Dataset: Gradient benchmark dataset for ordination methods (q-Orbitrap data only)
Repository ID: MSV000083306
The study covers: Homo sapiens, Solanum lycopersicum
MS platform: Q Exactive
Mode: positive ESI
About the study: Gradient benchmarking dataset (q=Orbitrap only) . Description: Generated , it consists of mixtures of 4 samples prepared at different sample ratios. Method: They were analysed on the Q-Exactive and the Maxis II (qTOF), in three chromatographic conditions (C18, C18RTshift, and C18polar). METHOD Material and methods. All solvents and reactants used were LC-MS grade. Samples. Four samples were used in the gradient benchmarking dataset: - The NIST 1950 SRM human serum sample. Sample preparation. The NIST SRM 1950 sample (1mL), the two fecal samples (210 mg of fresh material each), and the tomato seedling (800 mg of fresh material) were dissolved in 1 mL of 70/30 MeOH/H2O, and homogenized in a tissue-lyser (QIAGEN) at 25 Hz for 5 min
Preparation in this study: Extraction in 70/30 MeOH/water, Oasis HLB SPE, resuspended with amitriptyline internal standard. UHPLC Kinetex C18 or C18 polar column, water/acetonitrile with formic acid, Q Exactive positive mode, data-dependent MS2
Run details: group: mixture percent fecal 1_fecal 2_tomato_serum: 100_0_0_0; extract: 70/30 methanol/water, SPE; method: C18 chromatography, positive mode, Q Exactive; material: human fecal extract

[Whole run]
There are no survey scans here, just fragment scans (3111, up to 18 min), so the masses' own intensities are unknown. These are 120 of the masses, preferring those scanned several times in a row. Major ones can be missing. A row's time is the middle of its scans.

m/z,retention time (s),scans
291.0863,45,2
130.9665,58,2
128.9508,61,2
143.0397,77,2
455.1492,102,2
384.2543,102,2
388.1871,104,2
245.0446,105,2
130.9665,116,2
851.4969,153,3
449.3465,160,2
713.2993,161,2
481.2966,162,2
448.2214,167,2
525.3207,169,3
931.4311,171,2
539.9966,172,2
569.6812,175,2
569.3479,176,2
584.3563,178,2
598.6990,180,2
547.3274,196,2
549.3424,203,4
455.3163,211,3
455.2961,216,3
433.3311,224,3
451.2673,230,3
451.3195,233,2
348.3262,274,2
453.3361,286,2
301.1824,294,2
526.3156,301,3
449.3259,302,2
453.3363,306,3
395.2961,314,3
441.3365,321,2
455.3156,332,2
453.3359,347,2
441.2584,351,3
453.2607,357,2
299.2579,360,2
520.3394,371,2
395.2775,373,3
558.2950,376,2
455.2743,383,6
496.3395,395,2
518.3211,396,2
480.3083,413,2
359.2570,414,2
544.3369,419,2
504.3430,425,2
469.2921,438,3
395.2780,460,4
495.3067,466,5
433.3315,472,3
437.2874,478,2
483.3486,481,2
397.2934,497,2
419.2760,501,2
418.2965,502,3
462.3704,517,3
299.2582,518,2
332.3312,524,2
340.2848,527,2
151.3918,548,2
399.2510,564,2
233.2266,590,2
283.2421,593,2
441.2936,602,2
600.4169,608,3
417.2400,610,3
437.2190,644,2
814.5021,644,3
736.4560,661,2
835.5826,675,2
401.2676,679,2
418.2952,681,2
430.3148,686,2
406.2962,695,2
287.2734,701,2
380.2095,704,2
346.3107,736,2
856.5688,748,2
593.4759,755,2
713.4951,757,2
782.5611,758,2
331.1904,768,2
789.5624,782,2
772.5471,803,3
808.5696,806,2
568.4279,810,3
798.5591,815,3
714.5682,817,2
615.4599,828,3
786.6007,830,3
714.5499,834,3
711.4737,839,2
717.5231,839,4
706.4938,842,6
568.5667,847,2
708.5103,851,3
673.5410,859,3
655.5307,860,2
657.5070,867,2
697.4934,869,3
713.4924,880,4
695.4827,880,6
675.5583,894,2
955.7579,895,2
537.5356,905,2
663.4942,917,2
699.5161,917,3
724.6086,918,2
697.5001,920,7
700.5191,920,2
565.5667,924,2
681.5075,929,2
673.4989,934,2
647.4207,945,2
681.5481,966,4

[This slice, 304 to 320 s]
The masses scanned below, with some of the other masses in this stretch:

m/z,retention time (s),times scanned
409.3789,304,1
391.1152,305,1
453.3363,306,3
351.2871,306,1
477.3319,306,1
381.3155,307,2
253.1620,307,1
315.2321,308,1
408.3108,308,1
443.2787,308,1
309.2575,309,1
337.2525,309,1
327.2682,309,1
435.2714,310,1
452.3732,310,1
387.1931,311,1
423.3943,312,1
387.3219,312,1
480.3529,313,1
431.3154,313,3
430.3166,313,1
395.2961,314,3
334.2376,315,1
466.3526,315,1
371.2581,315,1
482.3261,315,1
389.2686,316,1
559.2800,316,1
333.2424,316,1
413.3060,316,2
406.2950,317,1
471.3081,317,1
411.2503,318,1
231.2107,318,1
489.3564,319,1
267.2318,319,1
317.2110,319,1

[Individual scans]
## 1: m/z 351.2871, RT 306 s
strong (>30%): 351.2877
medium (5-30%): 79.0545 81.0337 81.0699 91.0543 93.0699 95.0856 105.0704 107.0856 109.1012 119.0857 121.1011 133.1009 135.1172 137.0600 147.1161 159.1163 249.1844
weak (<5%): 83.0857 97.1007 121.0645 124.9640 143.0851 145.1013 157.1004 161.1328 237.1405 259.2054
Low-mass fragments fit 145.1013 C11H13+, 143.0851 C11H11+, 137.0600 C8H9O2+, 121.0645 C8H9O+, 119.0857 C9H11+, 109.1012 C8H13+, 107.0856 C8H11+, 97.1007 C7H13+, 95.0856 C7H11+, 93.0699 C7H9+, 91.0543 C7H7+, 83.0857 C6H11+, 81.0699 C6H9+, 81.0337 C5H5O+, 79.0545 C6H7+. Possible markers: 91.0543 (benzyl or tropylium). No formula scored well. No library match.

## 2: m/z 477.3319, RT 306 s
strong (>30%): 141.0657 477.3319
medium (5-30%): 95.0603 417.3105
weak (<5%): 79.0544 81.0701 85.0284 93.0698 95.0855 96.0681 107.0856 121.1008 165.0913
Losses from the precursor: C2H4O2 to 417.3105. Tentative formulas, best first: C27H45N2O5+, score 0.86. If C27H45N2O5+: fragments: 417.3105 C25H41N2O3+, 141.0657 C6H9N2O2+, 95.0603 C5H7N2+. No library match.

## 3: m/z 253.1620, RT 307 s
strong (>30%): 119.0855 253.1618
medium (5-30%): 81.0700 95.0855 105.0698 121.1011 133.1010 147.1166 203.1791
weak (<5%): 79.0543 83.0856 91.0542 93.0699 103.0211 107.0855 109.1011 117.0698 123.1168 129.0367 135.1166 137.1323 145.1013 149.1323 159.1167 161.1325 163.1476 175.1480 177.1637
Tentative composition C15H25OS+.
Peak assignments: 81.0700 C6H9+; 93.0699 C7H9+; 95.0855 C7H11+; 105.0698 C8H9+; 107.0855 C8H11+; 109.1011 C8H13+; 119.0855 C9H11+; 147.1166 C11H15+; 161.1325 C12H17+ loss of C3H8OS; 203.1791 C15H23+ loss of H2OS; 253.1618 precursor

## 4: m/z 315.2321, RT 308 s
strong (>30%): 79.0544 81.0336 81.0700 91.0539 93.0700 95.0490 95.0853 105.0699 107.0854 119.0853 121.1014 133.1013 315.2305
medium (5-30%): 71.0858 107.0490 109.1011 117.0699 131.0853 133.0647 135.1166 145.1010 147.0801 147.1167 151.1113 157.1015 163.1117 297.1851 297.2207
Ion formula C21H31O2+; adduct and structure open.
Peak assignments: 71.0858 C5H11+; 79.0544 C6H7+; 81.0336 C5H5O+; 81.0700 C6H9+; 91.0539 C7H7+; 93.0700 C7H9+; 95.0490 C6H7O+; 95.0853 C7H11+; 105.0699 C8H9+; 107.0490 C7H7O+; 107.0854 C8H11+; 109.1011 C8H13+; 117.0699 C9H9+; 119.0853 C9H11+; 131.0853 C10H11+; 133.0647 C9H9O+; 145.1010 C11H13+; 147.0801 C10H11O+; 147.1167 C11H15+; 151.1113 C10H15O+; 157.1015 C12H13+; 163.1117 C11H15O+; 297.2207 C21H29O+ loss of H2O; 315.2305 precursor

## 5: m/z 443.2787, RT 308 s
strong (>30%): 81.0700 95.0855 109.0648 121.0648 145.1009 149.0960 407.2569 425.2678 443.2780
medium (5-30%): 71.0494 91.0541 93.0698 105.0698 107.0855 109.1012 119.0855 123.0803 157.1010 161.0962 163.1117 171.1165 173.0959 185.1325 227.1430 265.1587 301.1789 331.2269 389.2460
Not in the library, but it fragments like (2alpha,3beta,5alpha,8xi,14xi,25S)-2,3-Dihydroxyspirost-9(11)-en-12-one (CC1CCC2(OC1)OC1CC3C4=C(CC(=O)C3(C)C1C2C)C1(C)CC(O)C(O)CC1CC4) offset by -2.0157 = -H2. Ion C27H39O5+, neutral C27H38O5. The formula is firmer than the structure.
Peak assignments: 81.0700 C6H9+; 91.0541 C7H7+; 93.0698 C7H9+; 95.0855 C7H11+; 105.0698 C8H9+; 107.0855 C8H11+; 109.0648 C7H9O+; 109.1012 C8H13+; 119.0855 C9H11+; 121.0648 C8H9O+; 145.1009 C11H13+; 157.1010 C12H13+; 161.0962 C11H13O+; 163.1117 C11H15O+; 171.1165 C13H15+; 173.0959 C12H13O+; 185.1325 C14H17+; 227.1430 C16H19O+; 301.1789 C19H25O3+; 331.2269 C21H31O3+; 389.2460 C27H33O2+ loss of 3 H2O; 407.2569 C27H35O3+ loss of 2 H2O; 425.2678 C27H37O4+ loss of H2O; 443.2780 precursor

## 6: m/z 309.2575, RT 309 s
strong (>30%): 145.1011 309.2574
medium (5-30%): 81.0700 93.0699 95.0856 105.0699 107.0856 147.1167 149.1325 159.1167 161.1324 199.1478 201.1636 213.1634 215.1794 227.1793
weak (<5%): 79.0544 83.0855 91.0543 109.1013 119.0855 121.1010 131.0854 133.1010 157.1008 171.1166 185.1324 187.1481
Ion formula C23H33+; adduct and structure open. This ion alone may not settle the call.
Peak assignments: 79.0544 C6H7+; 81.0700 C6H9+; 83.0855 C6H11+; 91.0543 C7H7+; 93.0699 C7H9+; 95.0856 C7H11+; 105.0699 C8H9+; 107.0856 C8H11+; 109.1013 C8H13+; 119.0855 C9H11+; 131.0854 C10H11+; 145.1011 C11H13+; 147.1167 C11H15+; 149.1325 C11H17+; 157.1008 C12H13+; 159.1167 C12H15+; 161.1324 C12H17+; 171.1166 C13H15+; 185.1324 C14H17+; 187.1481 C14H19+; 199.1478 C15H19+; 201.1636 C15H21+; 213.1634 C16H21+ loss of C7H12; 215.1794 C16H23+ loss of C7H10; 227.1793 C17H23+ loss of C6H10; 309.2574 precursor

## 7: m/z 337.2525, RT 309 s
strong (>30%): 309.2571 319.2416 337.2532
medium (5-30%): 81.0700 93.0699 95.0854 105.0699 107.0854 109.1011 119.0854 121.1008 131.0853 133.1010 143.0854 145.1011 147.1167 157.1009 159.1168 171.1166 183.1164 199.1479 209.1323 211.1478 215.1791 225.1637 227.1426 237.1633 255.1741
Ion formula C24H33O+; adduct and structure open.
Peak assignments: 81.0700 C6H9+; 93.0699 C7H9+; 95.0854 C7H11+; 105.0699 C8H9+; 107.0854 C8H11+; 109.1011 C8H13+; 119.0854 C9H11+; 131.0853 C10H11+; 143.0854 C11H11+; 145.1011 C11H13+; 147.1167 C11H15+; 157.1009 C12H13+; 159.1168 C12H15+; 171.1166 C13H15+; 183.1164 C14H15+; 199.1479 C15H19+; 209.1323 C16H17+; 211.1478 C16H19+; 215.1791 C16H23+; 225.1637 C17H21+; 227.1426 C16H19O+; 237.1633 C18H21+; 255.1741 C18H23O+ loss of C6H10; 309.2571 C23H33+ loss of CO; 319.2416 C24H31+ loss of H2O; 337.2532 precursor

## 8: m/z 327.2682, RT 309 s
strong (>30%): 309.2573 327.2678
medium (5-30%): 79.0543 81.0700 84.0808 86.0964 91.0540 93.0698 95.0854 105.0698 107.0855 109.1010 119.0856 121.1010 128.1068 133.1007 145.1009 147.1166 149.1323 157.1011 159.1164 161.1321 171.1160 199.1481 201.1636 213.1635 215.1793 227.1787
Losses from the precursor: H2O to 309.2573. Low-mass fragments fit 161.1321 C12H17+, 159.1164 C12H15+, 157.1011 C12H13+, 149.1323 C11H17+, 147.1166 C11H15+, 145.1009 C11H13+, 119.0856 C9H11+, 109.1010 C8H13+, 107.0855 C8H11+, 105.0698 C8H9+, 95.0854 C7H11+, 93.0698 C7H9+, 91.0540 C7H7+, 86.0964 C5H12N+, 84.0808 C5H10N+, 81.0700 C6H9+, 79.0543 C6H7+. Possible markers: 86.0964 (leucine or isoleucine immonium), 84.0808 (lysine or pipecolate immonium). No formula scored well. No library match.

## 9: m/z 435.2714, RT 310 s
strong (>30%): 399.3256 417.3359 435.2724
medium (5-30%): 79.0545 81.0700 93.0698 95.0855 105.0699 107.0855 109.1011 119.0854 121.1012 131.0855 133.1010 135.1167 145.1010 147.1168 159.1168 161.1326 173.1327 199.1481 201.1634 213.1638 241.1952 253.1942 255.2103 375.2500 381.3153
Tentative composition C23H40NaO6+. This ion alone may not settle the call.
Peak assignments: 79.0545 C6H7+; 81.0700 C6H9+; 93.0698 C7H9+; 95.0855 C7H11+; 105.0699 C8H9+; 107.0855 C8H11+; 109.1011 C8H13+; 119.0854 C9H11+; 131.0855 C10H11+; 145.1010 C11H13+; 147.1168 C11H15+; 159.1168 C12H15+; 161.1326 C12H17+; 173.1327 C13H17+; 199.1481 C15H19+; 201.1634 C15H21+; 213.1638 C16H21+; 375.2500 C21H36NaO4+ loss of C2H4O2; 435.2724 precursor

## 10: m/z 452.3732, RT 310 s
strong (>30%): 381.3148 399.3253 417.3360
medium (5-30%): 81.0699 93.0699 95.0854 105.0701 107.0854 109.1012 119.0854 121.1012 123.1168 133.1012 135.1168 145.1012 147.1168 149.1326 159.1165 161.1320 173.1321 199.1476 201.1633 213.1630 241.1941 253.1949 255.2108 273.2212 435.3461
Ion formula C27H50NO4+; adduct and structure open.
Peak assignments: 81.0699 C6H9+; 93.0699 C7H9+; 95.0854 C7H11+; 105.0701 C8H9+; 107.0854 C8H11+; 109.1012 C8H13+; 119.0854 C9H11+; 145.1012 C11H13+; 147.1168 C11H15+; 149.1326 C11H17+; 159.1165 C12H15+; 161.1320 C12H17+; 173.1321 C13H17+; 199.1476 C15H19+; 201.1633 C15H21+; 213.1630 C16H21+; 241.1941 C18H25+; 381.3148 C27H41O+; 399.3253 C27H43O2+ loss of 2 H2O + NH3; 417.3360 C27H45O3+ loss of H2O + NH3; 435.3461 C27H47O4+ loss of NH3

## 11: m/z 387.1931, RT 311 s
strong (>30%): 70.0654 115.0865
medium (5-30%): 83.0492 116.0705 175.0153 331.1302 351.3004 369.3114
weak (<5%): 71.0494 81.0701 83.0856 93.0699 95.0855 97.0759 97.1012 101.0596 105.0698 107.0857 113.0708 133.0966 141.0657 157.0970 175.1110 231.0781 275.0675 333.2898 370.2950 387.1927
Tentative composition C21H27N2O5+. A better scan would help confirm this.
Peak assignments: 70.0654 C4H8N+; 71.0494 C4H7O+; 83.0492 C5H7O+; 115.0865 C5H11N2O+; 116.0705 C5H10NO2+; 387.1927 precursor

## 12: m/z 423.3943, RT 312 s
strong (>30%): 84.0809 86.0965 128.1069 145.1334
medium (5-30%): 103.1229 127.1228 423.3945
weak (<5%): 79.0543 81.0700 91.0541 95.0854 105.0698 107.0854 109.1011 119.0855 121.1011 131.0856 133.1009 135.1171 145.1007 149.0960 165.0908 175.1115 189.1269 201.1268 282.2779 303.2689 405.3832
Tentative composition C26H51N2O2+.
Peak assignments: 84.0809 C5H10N+; 86.0965 C5H12N+; 103.1229 C5H15N2+; 127.1228 C7H15N2+; 128.1069 C7H14NO+; 145.1334 C7H17N2O+; 165.0908 C10H13O2+; 405.3832 C26H49N2O+ loss of H2O; 423.3945 precursor

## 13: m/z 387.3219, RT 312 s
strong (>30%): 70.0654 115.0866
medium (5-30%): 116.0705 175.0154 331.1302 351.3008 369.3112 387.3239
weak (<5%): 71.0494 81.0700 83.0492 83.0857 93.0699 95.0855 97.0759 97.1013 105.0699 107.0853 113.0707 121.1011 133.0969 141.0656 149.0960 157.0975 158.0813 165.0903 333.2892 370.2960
[M+H]+ of C21H42N2O4; probably 3-hydroxyhexadecanoyl ornithine, CCCCCCCCCCCCCC(O)CC(=O)NC(CCCN)C(=O)O or a near isomer.
Possible structures for C21H42N2O4 [M+H]+ (probability): 3-hydroxyhexadecanoyl ornithine, CCCCCCCCCCCCCC(O)CC(=O)NC(CCCN)C(=O)O (28%); none of these (72%)
Peak assignments: 70.0654 C4H8N+; 115.0866 C5H11N2O+; 116.0705 C5H10NO2+; 351.3008 C21H39N2O2+ loss of 2 H2O; 369.3112 C21H41N2O3+ loss of H2O; 387.3239 precursor

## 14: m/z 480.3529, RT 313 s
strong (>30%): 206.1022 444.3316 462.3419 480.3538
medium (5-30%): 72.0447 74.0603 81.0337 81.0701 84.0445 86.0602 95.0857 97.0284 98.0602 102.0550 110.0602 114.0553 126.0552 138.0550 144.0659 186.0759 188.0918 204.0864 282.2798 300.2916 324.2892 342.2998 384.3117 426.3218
C24H50NO8+; most likely C24H49NO8 as [M+H]+. No structure assigned.
Peak assignments: 72.0447 C3H6NO+; 74.0603 C3H8NO+; 81.0337 C5H5O+; 81.0701 C6H9+; 84.0445 C4H6NO+; 86.0602 C4H8NO+; 95.0857 C7H11+; 97.0284 C5H5O2+; 98.0602 C5H8NO+; 102.0550 C4H8NO2+; 110.0602 C6H8NO+; 114.0553 C5H8NO2+; 126.0552 C6H8NO2+; 138.0550 C7H8NO2+; 144.0659 C6H10NO3+; 186.0759 C8H12NO4+; 188.0918 C8H14NO4+; 204.0864 C8H14NO5+; 206.1022 C8H16NO5+; 282.2798 C18H36NO+; 342.2998 C20H40NO3+; 384.3117 C22H42NO4+; 426.3218 C24H44NO5+ loss of 3 H2O; 444.3316 C24H46NO6+ loss of 2 H2O; 462.3419 C24H48NO7+ loss of H2O; 480.3538 precursor

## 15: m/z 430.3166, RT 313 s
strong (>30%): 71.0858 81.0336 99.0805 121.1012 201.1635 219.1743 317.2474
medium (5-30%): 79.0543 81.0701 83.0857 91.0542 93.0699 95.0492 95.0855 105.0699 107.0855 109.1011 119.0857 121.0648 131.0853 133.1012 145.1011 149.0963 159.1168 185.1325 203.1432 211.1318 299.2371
C23H44NO6+; most likely C23H40O6 as [M+NH4]+. No structure assigned.
Peak assignments: 71.0858 C5H11+; 79.0543 C6H7+; 81.0336 C5H5O+; 81.0701 C6H9+; 83.0857 C6H11+; 91.0542 C7H7+; 93.0699 C7H9+; 95.0492 C6H7O+; 95.0855 C7H11+; 99.0805 C6H11O+; 105.0699 C8H9+; 107.0855 C8H11+; 109.1011 C8H13+; 119.0857 C9H11+; 121.0648 C8H9O+; 131.0853 C10H11+; 145.1011 C11H13+; 149.0963 C10H13O+; 159.1168 C12H15+; 185.1325 C14H17+; 201.1635 C15H21+; 203.1432 C14H19O+; 211.1318 C12H19O3+; 219.1743 C15H23O+; 299.2371 C21H31O+; 317.2474 C21H33O2+

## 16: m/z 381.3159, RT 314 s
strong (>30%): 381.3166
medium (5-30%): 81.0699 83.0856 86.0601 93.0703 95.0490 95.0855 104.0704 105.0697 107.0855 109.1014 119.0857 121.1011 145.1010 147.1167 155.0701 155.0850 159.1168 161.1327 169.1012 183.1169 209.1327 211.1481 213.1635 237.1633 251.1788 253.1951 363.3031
Ion formula C27H41O+; adduct and structure open.
Peak assignments: 81.0699 C6H9+; 83.0856 C6H11+; 93.0703 C7H9+; 95.0490 C6H7O+; 95.0855 C7H11+; 105.0697 C8H9+; 107.0855 C8H11+; 109.1014 C8H13+; 119.0857 C9H11+; 145.1010 C11H13+; 147.1167 C11H15+; 155.0850 C12H11+; 159.1168 C12H15+; 161.1327 C12H17+; 169.1012 C13H13+; 183.1169 C14H15+; 209.1327 C16H17+; 211.1481 C16H19+; 213.1635 C16H21+; 237.1633 C18H21+; 251.1788 C19H23+; 253.1951 C19H25+; 381.3166 precursor

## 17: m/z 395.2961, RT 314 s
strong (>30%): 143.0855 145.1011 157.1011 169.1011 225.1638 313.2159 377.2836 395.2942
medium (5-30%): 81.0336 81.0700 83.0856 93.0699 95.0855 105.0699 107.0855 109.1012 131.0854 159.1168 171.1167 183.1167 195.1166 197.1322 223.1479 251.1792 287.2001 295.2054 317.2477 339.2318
Ion formula C27H39O2+; adduct and structure open.
Peak assignments: 81.0336 C5H5O+; 81.0700 C6H9+; 83.0856 C6H11+; 93.0699 C7H9+; 95.0855 C7H11+; 105.0699 C8H9+; 107.0855 C8H11+; 109.1012 C8H13+; 131.0854 C10H11+; 143.0855 C11H11+; 145.1011 C11H13+; 157.1011 C12H13+; 159.1168 C12H15+; 169.1011 C13H13+; 171.1167 C13H15+; 183.1167 C14H15+; 195.1166 C15H15+; 197.1322 C15H17+; 223.1479 C17H19+; 225.1638 C17H21+; 251.1792 C19H23+; 287.2001 C19H27O2+; 295.2054 C21H27O+; 313.2159 C21H29O2+ loss of C6H10; 317.2477 C21H33O2+ loss of C6H6; 339.2318 C23H31O2+ loss of C4H8; 377.2836 C27H37O+ loss of H2O; 395.2942 precursor

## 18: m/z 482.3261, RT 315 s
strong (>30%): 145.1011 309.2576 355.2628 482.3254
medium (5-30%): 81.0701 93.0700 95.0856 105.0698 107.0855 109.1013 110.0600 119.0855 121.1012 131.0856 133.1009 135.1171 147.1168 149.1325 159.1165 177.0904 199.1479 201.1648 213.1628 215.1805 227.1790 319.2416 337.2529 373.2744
C30H44NO4+; most likely C30H43NO4 as [M+H]+. No structure assigned.
Possible structures for C30H43NO4 [M+H]+ (probability): CC(CCC(=O)Nc1ccccc1O)C1CCC2C3CCC4CC(O)CCC4(C)C3CC(=O)C12C (in silico) (7%); CC(CCC(=O)Nc1ccc(O)cc1)C1CCC2C3CCC4CC(O)CCC4(C)C3CC(=O)C12C (in silico) (6%); none of these (87%)
Peak assignments: 81.0701 C6H9+; 93.0700 C7H9+; 95.0856 C7H11+; 105.0698 C8H9+; 107.0855 C8H11+; 109.1013 C8H13+; 110.0600 C6H8NO+; 119.0855 C9H11+; 131.0856 C10H11+; 145.1011 C11H13+; 147.1168 C11H15+; 149.1325 C11H17+; 159.1165 C12H15+; 177.0904 C11H13O2+; 199.1479 C15H19+; 213.1628 C16H21+; 227.1790 C17H23+; 309.2576 C23H33+; 319.2416 C24H31+; 337.2529 C24H33O+; 355.2628 C24H35O2+; 373.2744 C24H37O3+; 482.3254 precursor

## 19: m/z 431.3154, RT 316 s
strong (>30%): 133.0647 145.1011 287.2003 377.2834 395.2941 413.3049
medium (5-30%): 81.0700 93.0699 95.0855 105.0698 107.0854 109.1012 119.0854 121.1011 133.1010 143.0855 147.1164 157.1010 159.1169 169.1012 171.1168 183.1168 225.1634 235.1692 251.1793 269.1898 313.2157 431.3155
Ion formula C27H43O4+; adduct and structure open.
Peak assignments: 81.0700 C6H9+; 93.0699 C7H9+; 95.0855 C7H11+; 105.0698 C8H9+; 107.0854 C8H11+; 109.1012 C8H13+; 119.0854 C9H11+; 133.0647 C9H9O+; 143.0855 C11H11+; 145.1011 C11H13+; 147.1164 C11H15+; 157.1010 C12H13+; 159.1169 C12H15+; 169.1012 C13H13+; 171.1168 C13H15+; 183.1168 C14H15+; 225.1634 C17H21+; 235.1692 C15H23O2+; 269.1898 C19H25O+; 287.2003 C19H27O2+; 313.2157 C21H29O2+; 377.2834 C27H37O+ loss of 3 H2O; 395.2941 C27H39O2+ loss of 2 H2O; 413.3049 C27H41O3+ loss of H2O; 431.3155 precursor

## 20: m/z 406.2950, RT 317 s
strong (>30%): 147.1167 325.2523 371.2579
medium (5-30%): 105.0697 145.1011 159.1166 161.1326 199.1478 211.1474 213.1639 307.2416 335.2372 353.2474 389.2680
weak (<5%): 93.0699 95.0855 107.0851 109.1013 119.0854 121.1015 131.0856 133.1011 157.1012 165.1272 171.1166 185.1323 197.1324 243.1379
Tentatively 3,12-Diketocholanic acid, CC(CCC(=O)O)C1CCC2C3CCC4CC(=O)CCC4(C)C3CC(=O)C12C or a related isomer (C24H36O4, [M+NH4]+).
Possible structures for C24H36O4 [M+NH4]+ (probability): 3,12-Diketocholanic acid, CC(CCC(=O)O)C1CCC2C3CCC4CC(=O)CCC4(C)C3CC(=O)C12C (27%); 3,7-Diketocholanic acid, CC(CCC(=O)O)C1CCC2C3C(=O)CC4CC(=O)CCC4(C)C3CCC12C (7%); none of these (66%)
Peak assignments: 105.0697 C8H9+; 107.0851 C8H11+; 119.0854 C9H11+; 145.1011 C11H13+; 147.1167 C11H15+; 159.1166 C12H15+; 161.1326 C12H17+; 165.1272 C11H17O+; 199.1478 C15H19+; 211.1474 C16H19+; 213.1639 C16H21+; 307.2416 C23H31+; 325.2523 C23H33O+; 335.2372 C24H31O+; 353.2474 C24H33O2+ loss of 2 H2O + NH3; 371.2579 C24H35O3+ loss of H2O + NH3; 389.2680 C24H37O4+ loss of NH3

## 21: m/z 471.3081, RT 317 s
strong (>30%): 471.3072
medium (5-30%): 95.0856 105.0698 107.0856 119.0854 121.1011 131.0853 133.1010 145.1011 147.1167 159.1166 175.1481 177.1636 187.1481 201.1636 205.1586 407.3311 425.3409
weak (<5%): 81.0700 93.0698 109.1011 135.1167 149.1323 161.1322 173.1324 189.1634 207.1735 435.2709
C27H44NaO5+; most likely C27H44O5 as [M+Na]+. No structure assigned. Likely class: Steroids and steroid derivatives. This ion alone may not settle the call.
Peak assignments: 81.0700 C6H9+; 93.0698 C7H9+; 95.0856 C7H11+; 105.0698 C8H9+; 107.0856 C8H11+; 109.1011 C8H13+; 119.0854 C9H11+; 131.0853 C10H11+; 145.1011 C11H13+; 147.1167 C11H15+; 149.1323 C11H17+; 159.1166 C12H15+; 161.1322 C12H17+; 173.1324 C13H17+; 175.1481 C13H19+; 177.1636 C13H21+; 187.1481 C14H19+; 189.1634 C14H21+; 201.1636 C15H21+; 205.1586 C14H21O+; 207.1735 C14H23O+; 471.3072 precursor

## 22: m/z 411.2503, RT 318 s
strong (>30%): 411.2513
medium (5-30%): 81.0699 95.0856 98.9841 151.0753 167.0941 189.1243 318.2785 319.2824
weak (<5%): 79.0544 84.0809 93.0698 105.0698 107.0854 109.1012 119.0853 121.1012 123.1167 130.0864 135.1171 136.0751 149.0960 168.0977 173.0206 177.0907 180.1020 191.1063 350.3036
Appears at about the same time as scan 20, and the two masses fit one molecule, C24H36O4, as [M+NH4]+ there and [M+Na]+ here. Going by this scan only: Low-mass fragments fit 149.0960 C10H13O+, 130.0864 C6H12NO2+, 119.0853 C9H11+, 109.1012 C8H13+, 107.0854 C8H11+, 105.0698 C8H9+, 95.0856 C7H11+, 93.0698 C7H9+, 84.0809 C5H10N+, 81.0699 C6H9+, 79.0544 C6H7+. Possible markers: 84.0809 (lysine or pipecolate immonium). No formula scored well. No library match.

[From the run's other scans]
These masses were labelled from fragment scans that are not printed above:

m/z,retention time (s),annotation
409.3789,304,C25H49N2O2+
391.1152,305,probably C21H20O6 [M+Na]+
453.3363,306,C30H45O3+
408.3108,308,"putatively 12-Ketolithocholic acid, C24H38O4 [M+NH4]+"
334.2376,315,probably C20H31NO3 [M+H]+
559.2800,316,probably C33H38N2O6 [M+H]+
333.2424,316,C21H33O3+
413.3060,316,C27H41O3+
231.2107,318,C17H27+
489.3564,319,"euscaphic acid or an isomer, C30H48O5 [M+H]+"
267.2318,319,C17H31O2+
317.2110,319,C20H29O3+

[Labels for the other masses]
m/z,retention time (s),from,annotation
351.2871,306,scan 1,not assigned
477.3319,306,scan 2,not assigned
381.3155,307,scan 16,C27H41O+
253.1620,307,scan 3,tentatively C15H25OS+
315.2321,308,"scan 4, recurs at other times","C21H31O2+ (perhaps background, or a peak's tail)"
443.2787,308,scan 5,C27H39O5+
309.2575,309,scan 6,probably C23H33+
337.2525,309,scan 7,C24H33O+
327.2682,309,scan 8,not assigned
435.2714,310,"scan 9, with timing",probably [M+Na]+ of the molecule that gives 430.3166 (C23H40O6)
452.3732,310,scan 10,C27H50NO4+
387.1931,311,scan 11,tentatively C21H27N2O5+
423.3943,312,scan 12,tentatively C26H51N2O2+
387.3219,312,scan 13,"likely 3-hydroxyhexadecanoyl ornithine or an isomer, C21H42N2O4 [M+H]+"
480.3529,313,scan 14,probably C24H49NO8 [M+H]+
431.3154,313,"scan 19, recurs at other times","C27H43O4+ (perhaps background, or a peak's tail)"
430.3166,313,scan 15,probably C23H40O6 [M+NH4]+
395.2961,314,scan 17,C27H39O2+
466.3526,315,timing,probably [M+NH4]+ of the molecule that gives 471.3081 (C27H44O5)
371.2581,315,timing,"probably [M+H-H2O]+ of the molecule that gives 406.2950 (tentatively 3,12-Diketocholanic acid or an isomer)"
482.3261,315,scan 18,probably C30H43NO4 [M+H]+
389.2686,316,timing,"probably [M+H]+ of the molecule that gives 406.2950 (tentatively 3,12-Diketocholanic acid or an isomer)"
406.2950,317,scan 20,"tentatively 3,12-Diketocholanic acid or an isomer, C24H36O4 [M+NH4]+"
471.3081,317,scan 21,probably C27H44O5 [M+Na]+
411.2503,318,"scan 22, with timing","probably [M+Na]+ of the molecule that gives 406.2950 (tentatively 3,12-Diketocholanic acid or an isomer)"

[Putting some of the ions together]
- At 313 s, 2 masses probably come from one molecule, C23H40O6: 430.3166 [M+NH4]+ and 435.2714 [M+Na]+.
- At 317 s, 4 masses probably come from one molecule, tentatively 3,12-Diketocholanic acid or an isomer (C24H36O4): 406.2950 [M+NH4]+, 389.2686 [M+H]+, 411.2503 [M+Na]+ and 371.2581 [M+H-H2O]+.
- At 317 s, 2 masses probably come from one molecule, C27H44O5: 471.3081 [M+Na]+ and 466.3526 [M+NH4]+.